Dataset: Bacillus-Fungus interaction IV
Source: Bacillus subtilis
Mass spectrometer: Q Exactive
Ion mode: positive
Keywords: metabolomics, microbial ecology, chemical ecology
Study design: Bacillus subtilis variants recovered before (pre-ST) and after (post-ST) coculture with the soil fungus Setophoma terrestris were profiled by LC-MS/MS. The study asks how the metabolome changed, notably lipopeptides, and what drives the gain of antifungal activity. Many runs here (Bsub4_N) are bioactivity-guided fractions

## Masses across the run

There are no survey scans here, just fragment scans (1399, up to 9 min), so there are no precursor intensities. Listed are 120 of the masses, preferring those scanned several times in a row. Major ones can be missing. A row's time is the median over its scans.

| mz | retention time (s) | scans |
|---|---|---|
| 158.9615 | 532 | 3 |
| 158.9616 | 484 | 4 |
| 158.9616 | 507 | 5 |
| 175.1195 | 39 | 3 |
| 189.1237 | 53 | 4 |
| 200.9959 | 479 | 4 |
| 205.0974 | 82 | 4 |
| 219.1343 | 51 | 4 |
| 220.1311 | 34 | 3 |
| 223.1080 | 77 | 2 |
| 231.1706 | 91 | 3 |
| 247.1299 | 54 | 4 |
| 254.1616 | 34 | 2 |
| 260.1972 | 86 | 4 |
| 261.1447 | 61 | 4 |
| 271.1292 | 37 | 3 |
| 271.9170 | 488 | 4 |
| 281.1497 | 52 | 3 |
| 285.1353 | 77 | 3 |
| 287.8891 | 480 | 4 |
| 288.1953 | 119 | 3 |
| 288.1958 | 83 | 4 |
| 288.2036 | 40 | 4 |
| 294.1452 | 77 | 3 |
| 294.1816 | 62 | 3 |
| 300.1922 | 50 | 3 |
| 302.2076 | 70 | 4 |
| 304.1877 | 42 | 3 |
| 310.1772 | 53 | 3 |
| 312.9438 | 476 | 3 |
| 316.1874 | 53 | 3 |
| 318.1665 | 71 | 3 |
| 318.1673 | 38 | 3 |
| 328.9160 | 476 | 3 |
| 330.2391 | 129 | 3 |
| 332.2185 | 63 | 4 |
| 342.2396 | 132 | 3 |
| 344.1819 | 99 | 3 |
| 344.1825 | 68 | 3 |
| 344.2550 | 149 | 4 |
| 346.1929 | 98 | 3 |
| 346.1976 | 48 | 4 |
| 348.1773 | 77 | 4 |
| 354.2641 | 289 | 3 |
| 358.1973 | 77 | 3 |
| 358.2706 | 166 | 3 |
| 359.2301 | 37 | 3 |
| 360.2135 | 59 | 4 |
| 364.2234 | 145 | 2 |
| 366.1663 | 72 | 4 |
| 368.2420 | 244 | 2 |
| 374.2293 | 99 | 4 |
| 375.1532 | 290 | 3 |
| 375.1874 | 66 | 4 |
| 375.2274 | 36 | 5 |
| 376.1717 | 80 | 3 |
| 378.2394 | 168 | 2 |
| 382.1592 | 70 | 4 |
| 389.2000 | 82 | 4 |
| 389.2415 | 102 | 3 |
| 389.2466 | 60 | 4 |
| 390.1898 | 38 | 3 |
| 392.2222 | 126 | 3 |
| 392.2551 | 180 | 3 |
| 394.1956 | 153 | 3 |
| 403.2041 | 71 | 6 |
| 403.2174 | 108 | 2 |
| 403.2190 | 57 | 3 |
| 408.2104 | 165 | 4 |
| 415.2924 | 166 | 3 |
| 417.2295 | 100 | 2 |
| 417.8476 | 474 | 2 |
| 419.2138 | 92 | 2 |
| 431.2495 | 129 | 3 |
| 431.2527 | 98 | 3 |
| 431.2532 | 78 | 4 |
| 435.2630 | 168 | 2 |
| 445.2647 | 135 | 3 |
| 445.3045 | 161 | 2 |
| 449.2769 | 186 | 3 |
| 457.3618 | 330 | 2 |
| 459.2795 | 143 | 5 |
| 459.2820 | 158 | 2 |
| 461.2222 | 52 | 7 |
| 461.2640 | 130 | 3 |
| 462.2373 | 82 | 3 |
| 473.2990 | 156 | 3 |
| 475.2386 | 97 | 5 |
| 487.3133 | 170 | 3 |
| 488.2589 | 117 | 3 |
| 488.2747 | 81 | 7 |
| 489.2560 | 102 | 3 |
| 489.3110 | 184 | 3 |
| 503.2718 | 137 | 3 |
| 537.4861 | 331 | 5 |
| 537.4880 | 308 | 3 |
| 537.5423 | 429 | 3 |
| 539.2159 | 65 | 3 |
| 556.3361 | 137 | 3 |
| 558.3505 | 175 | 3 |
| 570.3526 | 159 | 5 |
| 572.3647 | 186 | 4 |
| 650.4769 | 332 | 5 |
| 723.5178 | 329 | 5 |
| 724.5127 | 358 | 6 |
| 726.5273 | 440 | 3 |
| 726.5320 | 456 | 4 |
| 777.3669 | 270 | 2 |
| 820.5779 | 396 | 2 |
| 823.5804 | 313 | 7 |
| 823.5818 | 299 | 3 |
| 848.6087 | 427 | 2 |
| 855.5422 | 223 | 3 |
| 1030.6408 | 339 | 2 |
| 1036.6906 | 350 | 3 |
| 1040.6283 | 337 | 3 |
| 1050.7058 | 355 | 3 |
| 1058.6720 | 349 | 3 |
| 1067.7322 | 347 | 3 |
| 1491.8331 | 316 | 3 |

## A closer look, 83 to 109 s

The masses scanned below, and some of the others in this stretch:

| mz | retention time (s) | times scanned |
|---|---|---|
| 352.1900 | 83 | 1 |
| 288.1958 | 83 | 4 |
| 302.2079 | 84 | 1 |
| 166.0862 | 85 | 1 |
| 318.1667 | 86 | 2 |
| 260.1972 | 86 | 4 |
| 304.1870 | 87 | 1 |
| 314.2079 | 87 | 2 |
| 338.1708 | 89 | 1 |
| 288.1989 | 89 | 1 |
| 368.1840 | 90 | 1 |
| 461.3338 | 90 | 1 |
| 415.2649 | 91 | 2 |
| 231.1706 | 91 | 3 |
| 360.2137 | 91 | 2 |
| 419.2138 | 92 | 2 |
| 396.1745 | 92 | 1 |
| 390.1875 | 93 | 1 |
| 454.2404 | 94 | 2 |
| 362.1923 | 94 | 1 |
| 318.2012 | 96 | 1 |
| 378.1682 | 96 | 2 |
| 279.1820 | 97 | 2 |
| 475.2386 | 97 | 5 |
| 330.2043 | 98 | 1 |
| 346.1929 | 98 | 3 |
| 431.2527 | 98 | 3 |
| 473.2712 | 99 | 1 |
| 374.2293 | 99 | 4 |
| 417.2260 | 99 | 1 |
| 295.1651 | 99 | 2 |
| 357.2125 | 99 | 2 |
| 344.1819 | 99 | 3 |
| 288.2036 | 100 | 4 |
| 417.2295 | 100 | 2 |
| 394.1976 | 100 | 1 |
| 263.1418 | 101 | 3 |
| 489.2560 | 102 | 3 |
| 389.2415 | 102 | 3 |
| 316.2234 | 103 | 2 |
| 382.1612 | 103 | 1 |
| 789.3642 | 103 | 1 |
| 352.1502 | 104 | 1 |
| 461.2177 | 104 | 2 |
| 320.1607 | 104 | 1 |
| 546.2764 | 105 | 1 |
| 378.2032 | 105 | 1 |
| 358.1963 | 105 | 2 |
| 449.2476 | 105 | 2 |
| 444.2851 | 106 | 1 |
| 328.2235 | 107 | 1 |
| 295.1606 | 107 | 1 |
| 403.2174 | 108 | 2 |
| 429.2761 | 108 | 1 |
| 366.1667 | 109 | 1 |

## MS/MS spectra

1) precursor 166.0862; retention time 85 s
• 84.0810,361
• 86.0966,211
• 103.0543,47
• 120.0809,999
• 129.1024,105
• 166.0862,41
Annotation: Ion formula C9H12NO2+; adduct and structure open. Likely class: Carboxylic acids and derivatives.
Fragment ions:
84.0810 C5H10N+ loss of C4H2O2
103.0543 C8H7+ loss of CH5NO2
120.0809 C8H10N+ loss of CH2O2
166.0862 C9H12NO2+ precursor

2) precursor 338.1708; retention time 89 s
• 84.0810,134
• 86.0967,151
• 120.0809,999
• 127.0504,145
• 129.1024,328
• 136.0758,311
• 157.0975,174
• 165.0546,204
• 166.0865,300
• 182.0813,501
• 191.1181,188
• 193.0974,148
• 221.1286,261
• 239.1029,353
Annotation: C16H24N3O5+; most likely C16H23N3O5 as [M+H]+. No structure assigned.
Fragment ions:
84.0810 C5H10N+
86.0967 C5H12N+
120.0809 C8H10N+
127.0504 C5H7N2O2+
129.1024 C6H13N2O+
136.0758 C8H10NO+
157.0975 C7H13N2O2+
165.0546 C9H9O3+
166.0865 C9H12NO2+
182.0813 C9H12NO3+
191.1181 C11H15N2O+
193.0974 C10H13N2O2+
221.1286 C12H17N2O2+
239.1029 C11H15N2O4+ loss of C5H9NO

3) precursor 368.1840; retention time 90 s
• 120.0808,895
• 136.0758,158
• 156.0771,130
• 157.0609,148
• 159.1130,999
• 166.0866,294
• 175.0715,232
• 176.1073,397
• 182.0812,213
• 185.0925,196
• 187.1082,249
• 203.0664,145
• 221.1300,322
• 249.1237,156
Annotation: C17H26N3O6+; most likely C17H25N3O6 as [M+H]+. No structure assigned.
Fragment ions:
120.0808 C8H10N+
136.0758 C8H10NO+
156.0771 C6H10N3O2+
157.0609 C6H9N2O3+
159.1130 C7H15N2O2+
166.0866 C9H12NO2+
175.0715 C6H11N2O4+
176.1073 C11H14NO+
182.0812 C9H12NO3+
185.0925 C8H13N2O3+
187.1082 C8H15N2O3+
203.0664 C7H11N2O5+
249.1237 C13H17N2O3+

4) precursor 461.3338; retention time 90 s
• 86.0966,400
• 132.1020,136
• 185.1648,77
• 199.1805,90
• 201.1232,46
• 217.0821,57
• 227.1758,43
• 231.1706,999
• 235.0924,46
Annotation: Ion formula C22H45N4O6+; adduct and structure open. Likely class: Carboxylic acids and derivatives.
Fragment ions:
86.0966 C5H12N+
132.1020 C6H14NO2+
185.1648 C10H21N2O+
199.1805 C11H23N2O+
201.1232 C9H17N2O3+
217.0821 C8H13N2O5+
227.1758 C12H23N2O2+
231.1706 C11H23N2O3+
235.0924 C8H15N2O6+

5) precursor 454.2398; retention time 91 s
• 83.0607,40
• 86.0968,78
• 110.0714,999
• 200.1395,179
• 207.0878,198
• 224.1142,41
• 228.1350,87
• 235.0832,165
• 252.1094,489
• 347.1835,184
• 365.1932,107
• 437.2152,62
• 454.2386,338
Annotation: Ion formula C19H32N7O6+; adduct and structure open. Likely class: Polypeptides.
Fragment ions:
83.0607 C4H7N2+
86.0968 C5H12N+
110.0714 C5H8N3+
200.1395 C9H18N3O2+
207.0878 C9H11N4O2+
228.1350 C10H18N3O3+
235.0832 C10H11N4O3+
252.1094 C10H14N5O3+
347.1835 C16H23N6O3+
365.1932 C16H25N6O4+ loss of C3H7NO2
437.2152 C19H29N6O6+ loss of NH3
454.2386 C19H32N7O6+ precursor

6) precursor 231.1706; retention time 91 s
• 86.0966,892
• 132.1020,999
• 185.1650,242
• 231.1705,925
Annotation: Ion formula C11H23N2O3+; adduct and structure open. Likely class: Carboxylic acids and derivatives.
Fragment ions:
86.0966 C5H12N+
132.1020 C6H14NO2+ loss of C5H9NO
185.1650 C10H21N2O+ loss of CH2O2
231.1705 C11H23N2O3+ precursor

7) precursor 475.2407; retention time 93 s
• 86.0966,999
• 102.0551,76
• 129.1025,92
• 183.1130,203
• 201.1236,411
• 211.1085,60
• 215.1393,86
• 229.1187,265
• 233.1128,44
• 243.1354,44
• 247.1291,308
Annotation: C20H35N4O9+; most likely C20H34N4O9 as [M+H]+. No structure assigned. Likely class: Polypeptides.
Fragment ions:
86.0966 C5H12N+
102.0551 C4H8NO2+
129.1025 C6H13N2O+
183.1130 C9H15N2O2+
201.1236 C9H17N2O3+
211.1085 C10H15N2O3+
215.1393 C10H19N2O3+
229.1187 C10H17N2O4+
233.1128 C9H17N2O5+
243.1354 C11H19N2O4+
247.1291 C10H19N2O5+

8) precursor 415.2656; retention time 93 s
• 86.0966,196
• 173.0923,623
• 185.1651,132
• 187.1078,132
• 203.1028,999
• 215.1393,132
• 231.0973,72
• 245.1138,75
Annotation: Small ions: 173.0923 C7H13N2O3+, 86.0966 C5H12N+. Commonly read as 86.0966 (leucine or isoleucine immonium), though other structures fit.

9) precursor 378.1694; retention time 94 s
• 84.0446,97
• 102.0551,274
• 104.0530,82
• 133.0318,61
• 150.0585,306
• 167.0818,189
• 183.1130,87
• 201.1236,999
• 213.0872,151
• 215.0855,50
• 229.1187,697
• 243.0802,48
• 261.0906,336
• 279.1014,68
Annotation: C15H28N3O6S+; most likely C15H27N3O6S as [M+H]+. No structure assigned. Likely class: Polypeptides.
Possible structures for C15H27N3O6S [M+H]+ (probability):
Val-Glu-Met, CSCCC(NC(=O)C(CCC(=O)O)NC(=O)C(N)C(C)C)C(=O)O 44%
Glu-Val-Met, CSCCC(NC(=O)C(NC(=O)C(N)CCC(=O)O)C(C)C)C(=O)O 3%
none of these 53%
Fragment ions:
84.0446 C4H6NO+
102.0551 C4H8NO2+
104.0530 C4H10NS+
133.0318 C5H9O2S+
150.0585 C5H12NO2S+
167.0818 C8H11N2O2+
183.1130 C9H15N2O2+
201.1236 C9H17N2O3+
213.0872 C9H13N2O4+
215.0855 C9H15N2O2S+
229.1187 C10H17N2O4+
243.0802 C10H15N2O3S+
261.0906 C10H17N2O4S+
279.1014 C10H19N2O5S+ loss of C5H9NO

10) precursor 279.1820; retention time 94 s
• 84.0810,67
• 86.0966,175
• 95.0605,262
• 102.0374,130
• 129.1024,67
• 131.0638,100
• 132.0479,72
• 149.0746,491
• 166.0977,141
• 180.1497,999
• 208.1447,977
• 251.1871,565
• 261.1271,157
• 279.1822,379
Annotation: Ion formula C14H23N4O2+; adduct and structure open. This ion alone may not settle the call.
Fragment ions:
84.0810 C5H10N+
86.0966 C5H12N+
95.0605 C5H7N2+
129.1024 C6H13N2O+
166.0977 C8H12N3O+
180.1497 C10H18N3+ loss of C4H5NO2
208.1447 C11H18N3O+ loss of C3H5NO
251.1871 C13H23N4O+ loss of CO
279.1822 C14H23N4O2+ precursor

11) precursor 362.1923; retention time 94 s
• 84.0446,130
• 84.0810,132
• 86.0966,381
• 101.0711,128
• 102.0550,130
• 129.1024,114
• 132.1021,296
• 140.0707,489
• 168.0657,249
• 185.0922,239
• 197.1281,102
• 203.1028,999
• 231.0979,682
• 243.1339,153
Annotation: C15H28N3O7+; most likely C15H27N3O7 as [M+H]+. No structure assigned. Likely class: Polypeptides.
Possible structures for C15H27N3O7 [M+H]+ (probability):
Thr-Glu-Leu, CC(C)CC(NC(=O)C(CCC(=O)O)NC(=O)C(N)C(C)O)C(=O)O 25%
Thr-Glu-Ile, CCC(C)C(NC(=O)C(CCC(=O)O)NC(=O)C(N)C(C)O)C(=O)O 9%
none of these 66%
Fragment ions:
84.0446 C4H6NO+
84.0810 C5H10N+
86.0966 C5H12N+
101.0711 C4H9N2O+
102.0550 C4H8NO2+
129.1024 C6H13N2O+
132.1021 C6H14NO2+
140.0707 C7H10NO2+
168.0657 C8H10NO3+
185.0922 C8H13N2O3+
197.1281 C10H17N2O2+
203.1028 C8H15N2O4+
231.0979 C9H15N2O5+
243.1339 C11H19N2O4+

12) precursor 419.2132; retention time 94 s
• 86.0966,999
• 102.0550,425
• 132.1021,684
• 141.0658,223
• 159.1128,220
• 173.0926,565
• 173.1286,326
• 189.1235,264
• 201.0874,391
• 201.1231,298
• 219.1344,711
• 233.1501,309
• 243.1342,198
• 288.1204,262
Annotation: C17H31N4O8+; most likely C17H30N4O8 as [M+H]+. No structure assigned.
Fragment ions:
86.0966 C5H12N+
102.0550 C4H8NO2+
132.1021 C6H14NO2+
141.0658 C6H9N2O2+
159.1128 C7H15N2O2+
173.0926 C7H13N2O3+
173.1286 C8H17N2O2+
189.1235 C8H17N2O3+
201.0874 C8H13N2O4+
201.1231 C9H17N2O3+
219.1344 C9H19N2O4+
233.1501 C10H21N2O4+
243.1342 C11H19N2O4+

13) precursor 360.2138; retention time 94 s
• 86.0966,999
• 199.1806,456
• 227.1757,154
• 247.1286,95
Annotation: C16H30N3O6+; most likely C16H29N3O6 as [M+H]+. No structure assigned.
Possible structures for C16H29N3O6 [M+H]+ (probability):
Ile-Ile-Asp, CCC(C)C(N)C(=O)NC(C(=O)NC(CC(=O)O)C(=O)O)C(C)CC 11%
Ile-Leu-Asp, CCC(C)C(N)C(=O)NC(CC(C)C)C(=O)NC(CC(=O)O)C(=O)O 9%
Leu-Ile-Asp, CCC(C)C(NC(=O)C(N)CC(C)C)C(=O)NC(CC(=O)O)C(=O)O 8%
Leu-Leu-Asp, CC(C)CC(N)C(=O)NC(CC(C)C)C(=O)NC(CC(=O)O)C(=O)O 6%
none of these 66%
Fragment ions:
86.0966 C5H12N+
199.1806 C11H23N2O+
227.1757 C12H23N2O2+
247.1286 C10H19N2O5+

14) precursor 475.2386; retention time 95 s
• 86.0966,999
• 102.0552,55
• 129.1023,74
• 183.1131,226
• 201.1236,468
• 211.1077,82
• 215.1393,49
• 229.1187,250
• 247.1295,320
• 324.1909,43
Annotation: C20H35N4O9+; most likely C20H34N4O9 as [M+H]+. No structure assigned. Likely class: Polypeptides.
Fragment ions:
86.0966 C5H12N+
102.0552 C4H8NO2+
129.1023 C6H13N2O+
183.1131 C9H15N2O2+
201.1236 C9H17N2O3+
211.1077 C10H15N2O3+
215.1393 C10H19N2O3+
229.1187 C10H17N2O4+
247.1295 C10H19N2O5+
324.1909 C16H26N3O4+

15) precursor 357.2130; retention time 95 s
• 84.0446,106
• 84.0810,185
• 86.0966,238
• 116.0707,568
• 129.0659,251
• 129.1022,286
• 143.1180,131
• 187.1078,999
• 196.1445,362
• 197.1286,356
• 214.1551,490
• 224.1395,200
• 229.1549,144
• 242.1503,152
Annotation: C16H29N4O5+; most likely C16H28N4O5 as [M+H]+. No structure assigned.
Fragment ions:
84.0446 C4H6NO+
84.0810 C5H10N+
86.0966 C5H12N+
116.0707 C5H10NO2+
129.0659 C5H9N2O2+
129.1022 C6H13N2O+
143.1180 C7H15N2O+
187.1078 C8H15N2O3+
196.1445 C10H18N3O+
197.1286 C10H17N2O2+
214.1551 C10H20N3O2+
224.1395 C11H18N3O2+
229.1549 C11H21N2O3+
242.1503 C11H20N3O3+

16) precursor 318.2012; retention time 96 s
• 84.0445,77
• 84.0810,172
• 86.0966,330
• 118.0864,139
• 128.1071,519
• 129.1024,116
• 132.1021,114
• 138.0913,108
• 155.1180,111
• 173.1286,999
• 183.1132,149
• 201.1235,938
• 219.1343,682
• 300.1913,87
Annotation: C14H28N3O5+; most likely C14H27N3O5 as [M+H]+. No structure assigned.
Possible structures for C14H27N3O5 [M+H]+ (probability):
Val-Thr-Val, CC(C)C(N)C(=O)NC(C(=O)NC(C(=O)O)C(C)C)C(C)O 24%
none of these 76%
Fragment ions:
84.0445 C4H6NO+
84.0810 C5H10N+
86.0966 C5H12N+
118.0864 C5H12NO2+
128.1071 C7H14NO+
129.1024 C6H13N2O+
132.1021 C6H14NO2+
138.0913 C8H12NO+
155.1180 C8H15N2O+
173.1286 C8H17N2O2+
183.1132 C9H15N2O2+
201.1235 C9H17N2O3+
219.1343 C9H19N2O4+ loss of C5H9NO
300.1913 C14H26N3O4+ loss of H2O

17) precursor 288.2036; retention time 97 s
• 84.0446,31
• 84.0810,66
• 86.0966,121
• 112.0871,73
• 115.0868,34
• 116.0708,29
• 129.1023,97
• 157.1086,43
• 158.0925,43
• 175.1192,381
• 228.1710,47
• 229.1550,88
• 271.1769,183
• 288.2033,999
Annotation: [M+H]+ of C12H25N5O3. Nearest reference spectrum isoleucylarginine, CCC(C)C(N)C(=O)NC(CCCN=C(N)N)C(=O)O; the fit is partial, so an isomer is as likely. Class: Carboxylic acids and derivatives.
Fragment ions:
84.0446 C4H6NO+
84.0810 C5H10N+
86.0966 C5H12N+
112.0871 C5H10N3+
115.0868 C5H11N2O+
116.0708 C5H10NO2+
129.1023 C6H13N2O+
157.1086 C6H13N4O+
158.0925 C6H12N3O2+
175.1192 C6H15N4O2+
228.1710 C11H22N3O2+ loss of CH4N2O
229.1550 C11H21N2O3+ loss of CH5N3
271.1769 C12H23N4O3+ loss of NH3
288.2033 C12H26N5O3+ precursor

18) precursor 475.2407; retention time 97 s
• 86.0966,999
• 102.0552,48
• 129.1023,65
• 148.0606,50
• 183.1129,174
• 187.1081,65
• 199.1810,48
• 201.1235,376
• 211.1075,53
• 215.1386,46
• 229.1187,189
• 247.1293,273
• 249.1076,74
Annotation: C20H35N4O9+; most likely C20H34N4O9 as [M+H]+. No structure assigned. Likely class: Polypeptides.
Fragment ions:
86.0966 C5H12N+
102.0552 C4H8NO2+
129.1023 C6H13N2O+
148.0606 C5H10NO4+
183.1129 C9H15N2O2+
187.1081 C8H15N2O3+
199.1810 C11H23N2O+
201.1235 C9H17N2O3+
211.1075 C10H15N2O3+
215.1386 C10H19N2O3+
229.1187 C10H17N2O4+
247.1293 C10H19N2O5+
249.1076 C9H17N2O6+

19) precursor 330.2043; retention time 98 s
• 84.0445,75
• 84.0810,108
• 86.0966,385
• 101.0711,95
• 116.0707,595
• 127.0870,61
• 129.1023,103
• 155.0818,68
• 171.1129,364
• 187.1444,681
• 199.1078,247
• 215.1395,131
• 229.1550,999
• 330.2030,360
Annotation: Tentatively Thr-Pro-Ile, CCC(C)C(NC(=O)C1CCCN1C(=O)C(N)C(C)O)C(=O)O or a related isomer (C15H27N3O5, [M+H]+).
Possible structures for C15H27N3O5 [M+H]+ (probability):
Thr-Pro-Ile, CCC(C)C(NC(=O)C1CCCN1C(=O)C(N)C(C)O)C(=O)O 42%
Thr-Pro-Leu, CC(C)CC(NC(=O)C1CCCN1C(=O)C(N)C(C)O)C(=O)O 17%
none of these 41%
Fragment ions:
84.0445 C4H6NO+
84.0810 C5H10N+
86.0966 C5H12N+
101.0711 C4H9N2O+
116.0707 C5H10NO2+
127.0870 C6H11N2O+
129.1023 C6H13N2O+
155.0818 C7H11N2O2+
171.1129 C8H15N2O2+
187.1444 C9H19N2O2+
199.1078 C9H15N2O3+
215.1395 C10H19N2O3+
229.1550 C11H21N2O3+
330.2030 C15H28N3O5+ precursor

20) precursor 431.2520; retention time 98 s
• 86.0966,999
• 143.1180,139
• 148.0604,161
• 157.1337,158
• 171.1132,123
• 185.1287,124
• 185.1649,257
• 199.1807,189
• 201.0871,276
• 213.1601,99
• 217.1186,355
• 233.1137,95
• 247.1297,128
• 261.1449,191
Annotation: C19H35N4O7+; most likely C19H34N4O7 as [M+H]+. No structure assigned. Likely class: Polypeptides. A better scan would help confirm this.
Fragment ions:
86.0966 C5H12N+
143.1180 C7H15N2O+
148.0604 C5H10NO4+
157.1337 C8H17N2O+
171.1132 C8H15N2O2+
185.1287 C9H17N2O2+
185.1649 C10H21N2O+
199.1807 C11H23N2O+
201.0871 C8H13N2O4+
213.1601 C11H21N2O2+
217.1186 C9H17N2O4+
233.1137 C9H17N2O5+
247.1297 C10H19N2O5+
261.1449 C11H21N2O5+

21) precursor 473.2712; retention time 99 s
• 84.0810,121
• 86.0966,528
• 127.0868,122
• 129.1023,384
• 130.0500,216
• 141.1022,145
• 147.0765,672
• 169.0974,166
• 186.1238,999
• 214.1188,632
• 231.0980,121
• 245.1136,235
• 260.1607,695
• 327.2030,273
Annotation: Best ion formula, uncertain: C20H37N6O7+. This ion alone may not settle the call.
Fragment ions:
84.0810 C5H10N+
86.0966 C5H12N+
127.0868 C6H11N2O+
129.1023 C6H13N2O+
130.0500 C5H8NO3+
141.1022 C7H13N2O+
147.0765 C5H11N2O3+
169.0974 C8H13N2O2+
186.1238 C8H16N3O2+
214.1188 C9H16N3O3+
260.1607 C11H22N3O4+
327.2030 C15H27N4O4+

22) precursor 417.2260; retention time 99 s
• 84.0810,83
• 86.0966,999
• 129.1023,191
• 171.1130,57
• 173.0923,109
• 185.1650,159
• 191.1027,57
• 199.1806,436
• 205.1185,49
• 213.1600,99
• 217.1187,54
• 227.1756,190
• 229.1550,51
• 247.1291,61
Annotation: Small ions: 173.0923 C7H13N2O3+, 129.1023 C6H13N2O+, 86.0966 C5H12N+, 84.0810 C5H10N+. Commonly read as 86.0966 (leucine or isoleucine immonium), though other structures fit.

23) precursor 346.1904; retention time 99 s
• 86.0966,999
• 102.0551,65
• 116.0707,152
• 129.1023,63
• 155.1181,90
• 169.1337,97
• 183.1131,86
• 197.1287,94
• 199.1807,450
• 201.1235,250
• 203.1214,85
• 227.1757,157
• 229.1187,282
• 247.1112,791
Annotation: Best ion formula, uncertain: C22H24N3O+. Possibly formed in the source.
Fragment ions:
86.0966 C5H12N+
129.1023 C6H13N2O+
155.1181 C8H15N2O+
169.1337 C9H17N2O+
247.1112 C18H15O+ loss of C4H9N3

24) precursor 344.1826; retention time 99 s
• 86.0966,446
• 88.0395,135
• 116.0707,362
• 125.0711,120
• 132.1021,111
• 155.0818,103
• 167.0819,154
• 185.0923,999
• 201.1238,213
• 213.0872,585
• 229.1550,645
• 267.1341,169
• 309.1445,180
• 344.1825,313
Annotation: C15H26N3O6+; most likely C15H25N3O6 as [M+H]+. No structure assigned.
Fragment ions:
86.0966 C5H12N+
88.0395 C3H6NO2+
116.0707 C5H10NO2+
125.0711 C6H9N2O+
132.1021 C6H14NO2+
155.0818 C7H11N2O2+
167.0819 C8H11N2O2+
185.0923 C8H13N2O3+
201.1238 C9H17N2O3+
213.0872 C9H13N2O4+
229.1550 C11H21N2O3+
267.1341 C13H19N2O4+ loss of C2H7NO2
309.1445 C15H21N2O5+ loss of H2O + NH3
344.1825 C15H26N3O6+ precursor

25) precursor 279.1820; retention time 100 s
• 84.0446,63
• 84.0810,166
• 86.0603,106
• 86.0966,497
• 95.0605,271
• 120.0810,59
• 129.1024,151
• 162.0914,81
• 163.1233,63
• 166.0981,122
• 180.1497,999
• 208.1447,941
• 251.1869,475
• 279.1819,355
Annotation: Best ion formula, uncertain: C14H23N4O2+. This ion alone may not settle the call.
Fragment ions:
84.0446 C4H6NO+
84.0810 C5H10N+
86.0603 C4H8NO+
86.0966 C5H12N+
95.0605 C5H7N2+
120.0810 C8H10N+
129.1024 C6H13N2O+
162.0914 C10H12NO+
163.1233 C10H15N2+
166.0981 C8H12N3O+
180.1497 C10H18N3+ loss of C4H5NO2
208.1447 C11H18N3O+ loss of C3H5NO
251.1869 C13H23N4O+ loss of CO
279.1819 C14H23N4O2+ precursor

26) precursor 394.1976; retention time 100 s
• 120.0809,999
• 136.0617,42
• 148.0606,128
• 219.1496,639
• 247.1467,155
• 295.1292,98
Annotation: Likely Val-Phe-Glu, CC(C)C(N)C(=O)NC(Cc1ccccc1)C(=O)NC(CCC(=O)O)C(=O)O or a close isomer (C19H27N3O6, [M+H]+). Likely class: Polypeptides.
Fragment ions:
120.0809 C8H10N+
148.0606 C5H10NO4+
219.1496 C13H19N2O+
295.1292 C14H19N2O5+ loss of C5H9NO

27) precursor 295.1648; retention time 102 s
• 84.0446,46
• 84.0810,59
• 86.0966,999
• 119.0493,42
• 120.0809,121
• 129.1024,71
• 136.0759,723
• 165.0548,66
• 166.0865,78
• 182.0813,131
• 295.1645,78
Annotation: Tentative: Ile-Tyr (C15H22N2O4, [M+H]+), CCC(C)C(N)C(=O)NC(Cc1ccc(O)cc1)C(=O)O, or a close isomer. Belongs to Carboxylic acids and derivatives.
Fragment ions:
84.0810 C5H10N+
86.0966 C5H12N+
119.0493 C8H7O+
120.0809 C8H10N+
129.1024 C6H13N2O+
136.0759 C8H10NO+
165.0548 C9H9O3+
182.0813 C9H12NO3+
295.1645 C15H23N2O4+ precursor

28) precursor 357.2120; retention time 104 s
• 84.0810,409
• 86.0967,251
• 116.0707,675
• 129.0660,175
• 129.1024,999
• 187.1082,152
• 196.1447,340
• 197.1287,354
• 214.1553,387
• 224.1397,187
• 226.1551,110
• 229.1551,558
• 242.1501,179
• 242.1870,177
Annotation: Best ion formula, uncertain: C16H29N4O5+. A better scan would help confirm this.
Fragment ions:
84.0810 C5H10N+
86.0967 C5H12N+
116.0707 C5H10NO2+
129.0660 C5H9N2O2+
129.1024 C6H13N2O+
187.1082 C8H15N2O3+
196.1447 C10H18N3O+
197.1287 C10H17N2O2+
214.1553 C10H20N3O2+
224.1397 C11H18N3O2+
226.1551 C11H20N3O2+
229.1551 C11H21N2O3+
242.1501 C11H20N3O3+
242.1870 C12H24N3O2+

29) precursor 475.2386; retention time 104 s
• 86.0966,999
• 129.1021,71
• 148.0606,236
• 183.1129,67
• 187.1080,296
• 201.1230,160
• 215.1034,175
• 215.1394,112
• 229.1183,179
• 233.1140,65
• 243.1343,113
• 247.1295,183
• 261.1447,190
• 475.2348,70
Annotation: C20H35N4O9+; most likely C20H34N4O9 as [M+H]+. No structure assigned. Likely class: Polypeptides.
Fragment ions:
86.0966 C5H12N+
129.1021 C6H13N2O+
148.0606 C5H10NO4+
183.1129 C9H15N2O2+
187.1080 C8H15N2O3+
201.1230 C9H17N2O3+
215.1034 C9H15N2O4+
215.1394 C10H19N2O3+
229.1183 C10H17N2O4+
233.1140 C9H17N2O5+
243.1343 C11H19N2O4+
247.1295 C10H19N2O5+
261.1447 C11H21N2O5+
475.2348 C20H35N4O9+ precursor

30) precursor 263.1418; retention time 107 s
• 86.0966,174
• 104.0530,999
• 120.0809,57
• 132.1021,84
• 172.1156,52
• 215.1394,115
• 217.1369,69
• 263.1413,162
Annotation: Level 3: C11H22N2O3S | [M+H]+ | Met-Leu or isomer | C(CC(N)C(=O)NC(CC(C)C)C(=O)O)SC. Belongs to Carboxylic acids and derivatives.
Fragment ions:
86.0966 C5H12N+
104.0530 C4H10NS+
120.0809 C8H10N+
132.1021 C6H14NO2+
172.1156 C9H18NS+ loss of C2H5NO3
215.1394 C10H19N2O3+ loss of CH4S
217.1369 C10H21N2OS+ loss of CH2O2
263.1413 C11H23N2O3S+ precursor

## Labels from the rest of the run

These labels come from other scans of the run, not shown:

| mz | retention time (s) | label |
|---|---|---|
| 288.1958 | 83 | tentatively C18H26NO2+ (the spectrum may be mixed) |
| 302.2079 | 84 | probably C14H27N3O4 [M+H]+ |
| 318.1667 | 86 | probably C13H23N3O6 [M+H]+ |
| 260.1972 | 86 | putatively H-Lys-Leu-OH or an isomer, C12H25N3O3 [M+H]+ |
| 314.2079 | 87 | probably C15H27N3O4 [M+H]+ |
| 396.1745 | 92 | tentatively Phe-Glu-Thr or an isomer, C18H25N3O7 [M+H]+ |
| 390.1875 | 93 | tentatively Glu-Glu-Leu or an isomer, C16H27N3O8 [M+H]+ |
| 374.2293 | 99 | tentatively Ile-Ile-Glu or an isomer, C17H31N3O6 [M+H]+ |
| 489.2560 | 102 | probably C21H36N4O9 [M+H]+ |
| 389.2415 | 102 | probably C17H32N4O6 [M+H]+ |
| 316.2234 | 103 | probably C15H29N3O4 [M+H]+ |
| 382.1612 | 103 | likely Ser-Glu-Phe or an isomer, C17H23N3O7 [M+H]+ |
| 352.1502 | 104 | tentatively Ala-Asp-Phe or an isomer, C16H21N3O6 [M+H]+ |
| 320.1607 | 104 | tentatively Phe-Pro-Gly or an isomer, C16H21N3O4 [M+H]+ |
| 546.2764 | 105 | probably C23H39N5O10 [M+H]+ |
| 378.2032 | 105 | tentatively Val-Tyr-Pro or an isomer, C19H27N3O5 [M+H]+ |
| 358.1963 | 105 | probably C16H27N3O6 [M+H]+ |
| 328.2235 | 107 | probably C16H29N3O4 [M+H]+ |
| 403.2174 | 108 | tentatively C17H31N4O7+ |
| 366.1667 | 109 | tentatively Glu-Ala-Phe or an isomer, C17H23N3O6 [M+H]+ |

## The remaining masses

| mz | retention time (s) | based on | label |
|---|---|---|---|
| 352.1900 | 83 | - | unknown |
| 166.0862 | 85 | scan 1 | C9H12NO2+ |
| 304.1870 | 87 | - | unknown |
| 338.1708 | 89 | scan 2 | probably C16H23N3O5 [M+H]+ |
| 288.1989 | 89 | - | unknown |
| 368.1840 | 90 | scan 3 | probably C17H25N3O6 [M+H]+ |
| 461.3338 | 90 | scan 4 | C22H45N4O6+ |
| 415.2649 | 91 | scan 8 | unknown |
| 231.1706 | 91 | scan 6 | C11H23N2O3+ |
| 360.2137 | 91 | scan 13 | probably C16H29N3O6 [M+H]+ |
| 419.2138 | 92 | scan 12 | probably C17H30N4O8 [M+H]+ |
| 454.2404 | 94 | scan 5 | C19H32N7O6+ |
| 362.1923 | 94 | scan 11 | probably C15H27N3O7 [M+H]+ |
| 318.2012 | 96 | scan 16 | probably C14H27N3O5 [M+H]+ |
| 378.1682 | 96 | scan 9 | probably C15H27N3O6S [M+H]+ |
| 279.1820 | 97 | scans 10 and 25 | probably C14H23N4O2+ |
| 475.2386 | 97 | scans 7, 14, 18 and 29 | probably C20H34N4O9 [M+H]+ |
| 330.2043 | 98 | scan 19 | tentatively Thr-Pro-Ile or an isomer, C15H27N3O5 [M+H]+ |
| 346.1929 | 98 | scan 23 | tentatively C22H24N3O+ |
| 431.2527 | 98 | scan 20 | probably C19H34N4O7 [M+H]+ |
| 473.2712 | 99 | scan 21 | tentatively C20H37N6O7+ |
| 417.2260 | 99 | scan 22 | unknown |
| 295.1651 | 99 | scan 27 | tentatively Ile-Tyr or an isomer, C15H22N2O4 [M+H]+ |
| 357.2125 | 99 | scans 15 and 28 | probably C16H28N4O5 [M+H]+ |
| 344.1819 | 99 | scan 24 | probably C15H25N3O6 [M+H]+ |
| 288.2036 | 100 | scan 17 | tentatively isoleucylarginine or an isomer, C12H25N5O3 [M+H]+ |
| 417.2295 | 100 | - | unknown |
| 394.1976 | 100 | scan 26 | likely Val-Phe-Glu or an isomer, C19H27N3O6 [M+H]+ |
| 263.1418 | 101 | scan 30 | tentatively Met-Leu or an isomer, C11H22N2O3S [M+H]+ |
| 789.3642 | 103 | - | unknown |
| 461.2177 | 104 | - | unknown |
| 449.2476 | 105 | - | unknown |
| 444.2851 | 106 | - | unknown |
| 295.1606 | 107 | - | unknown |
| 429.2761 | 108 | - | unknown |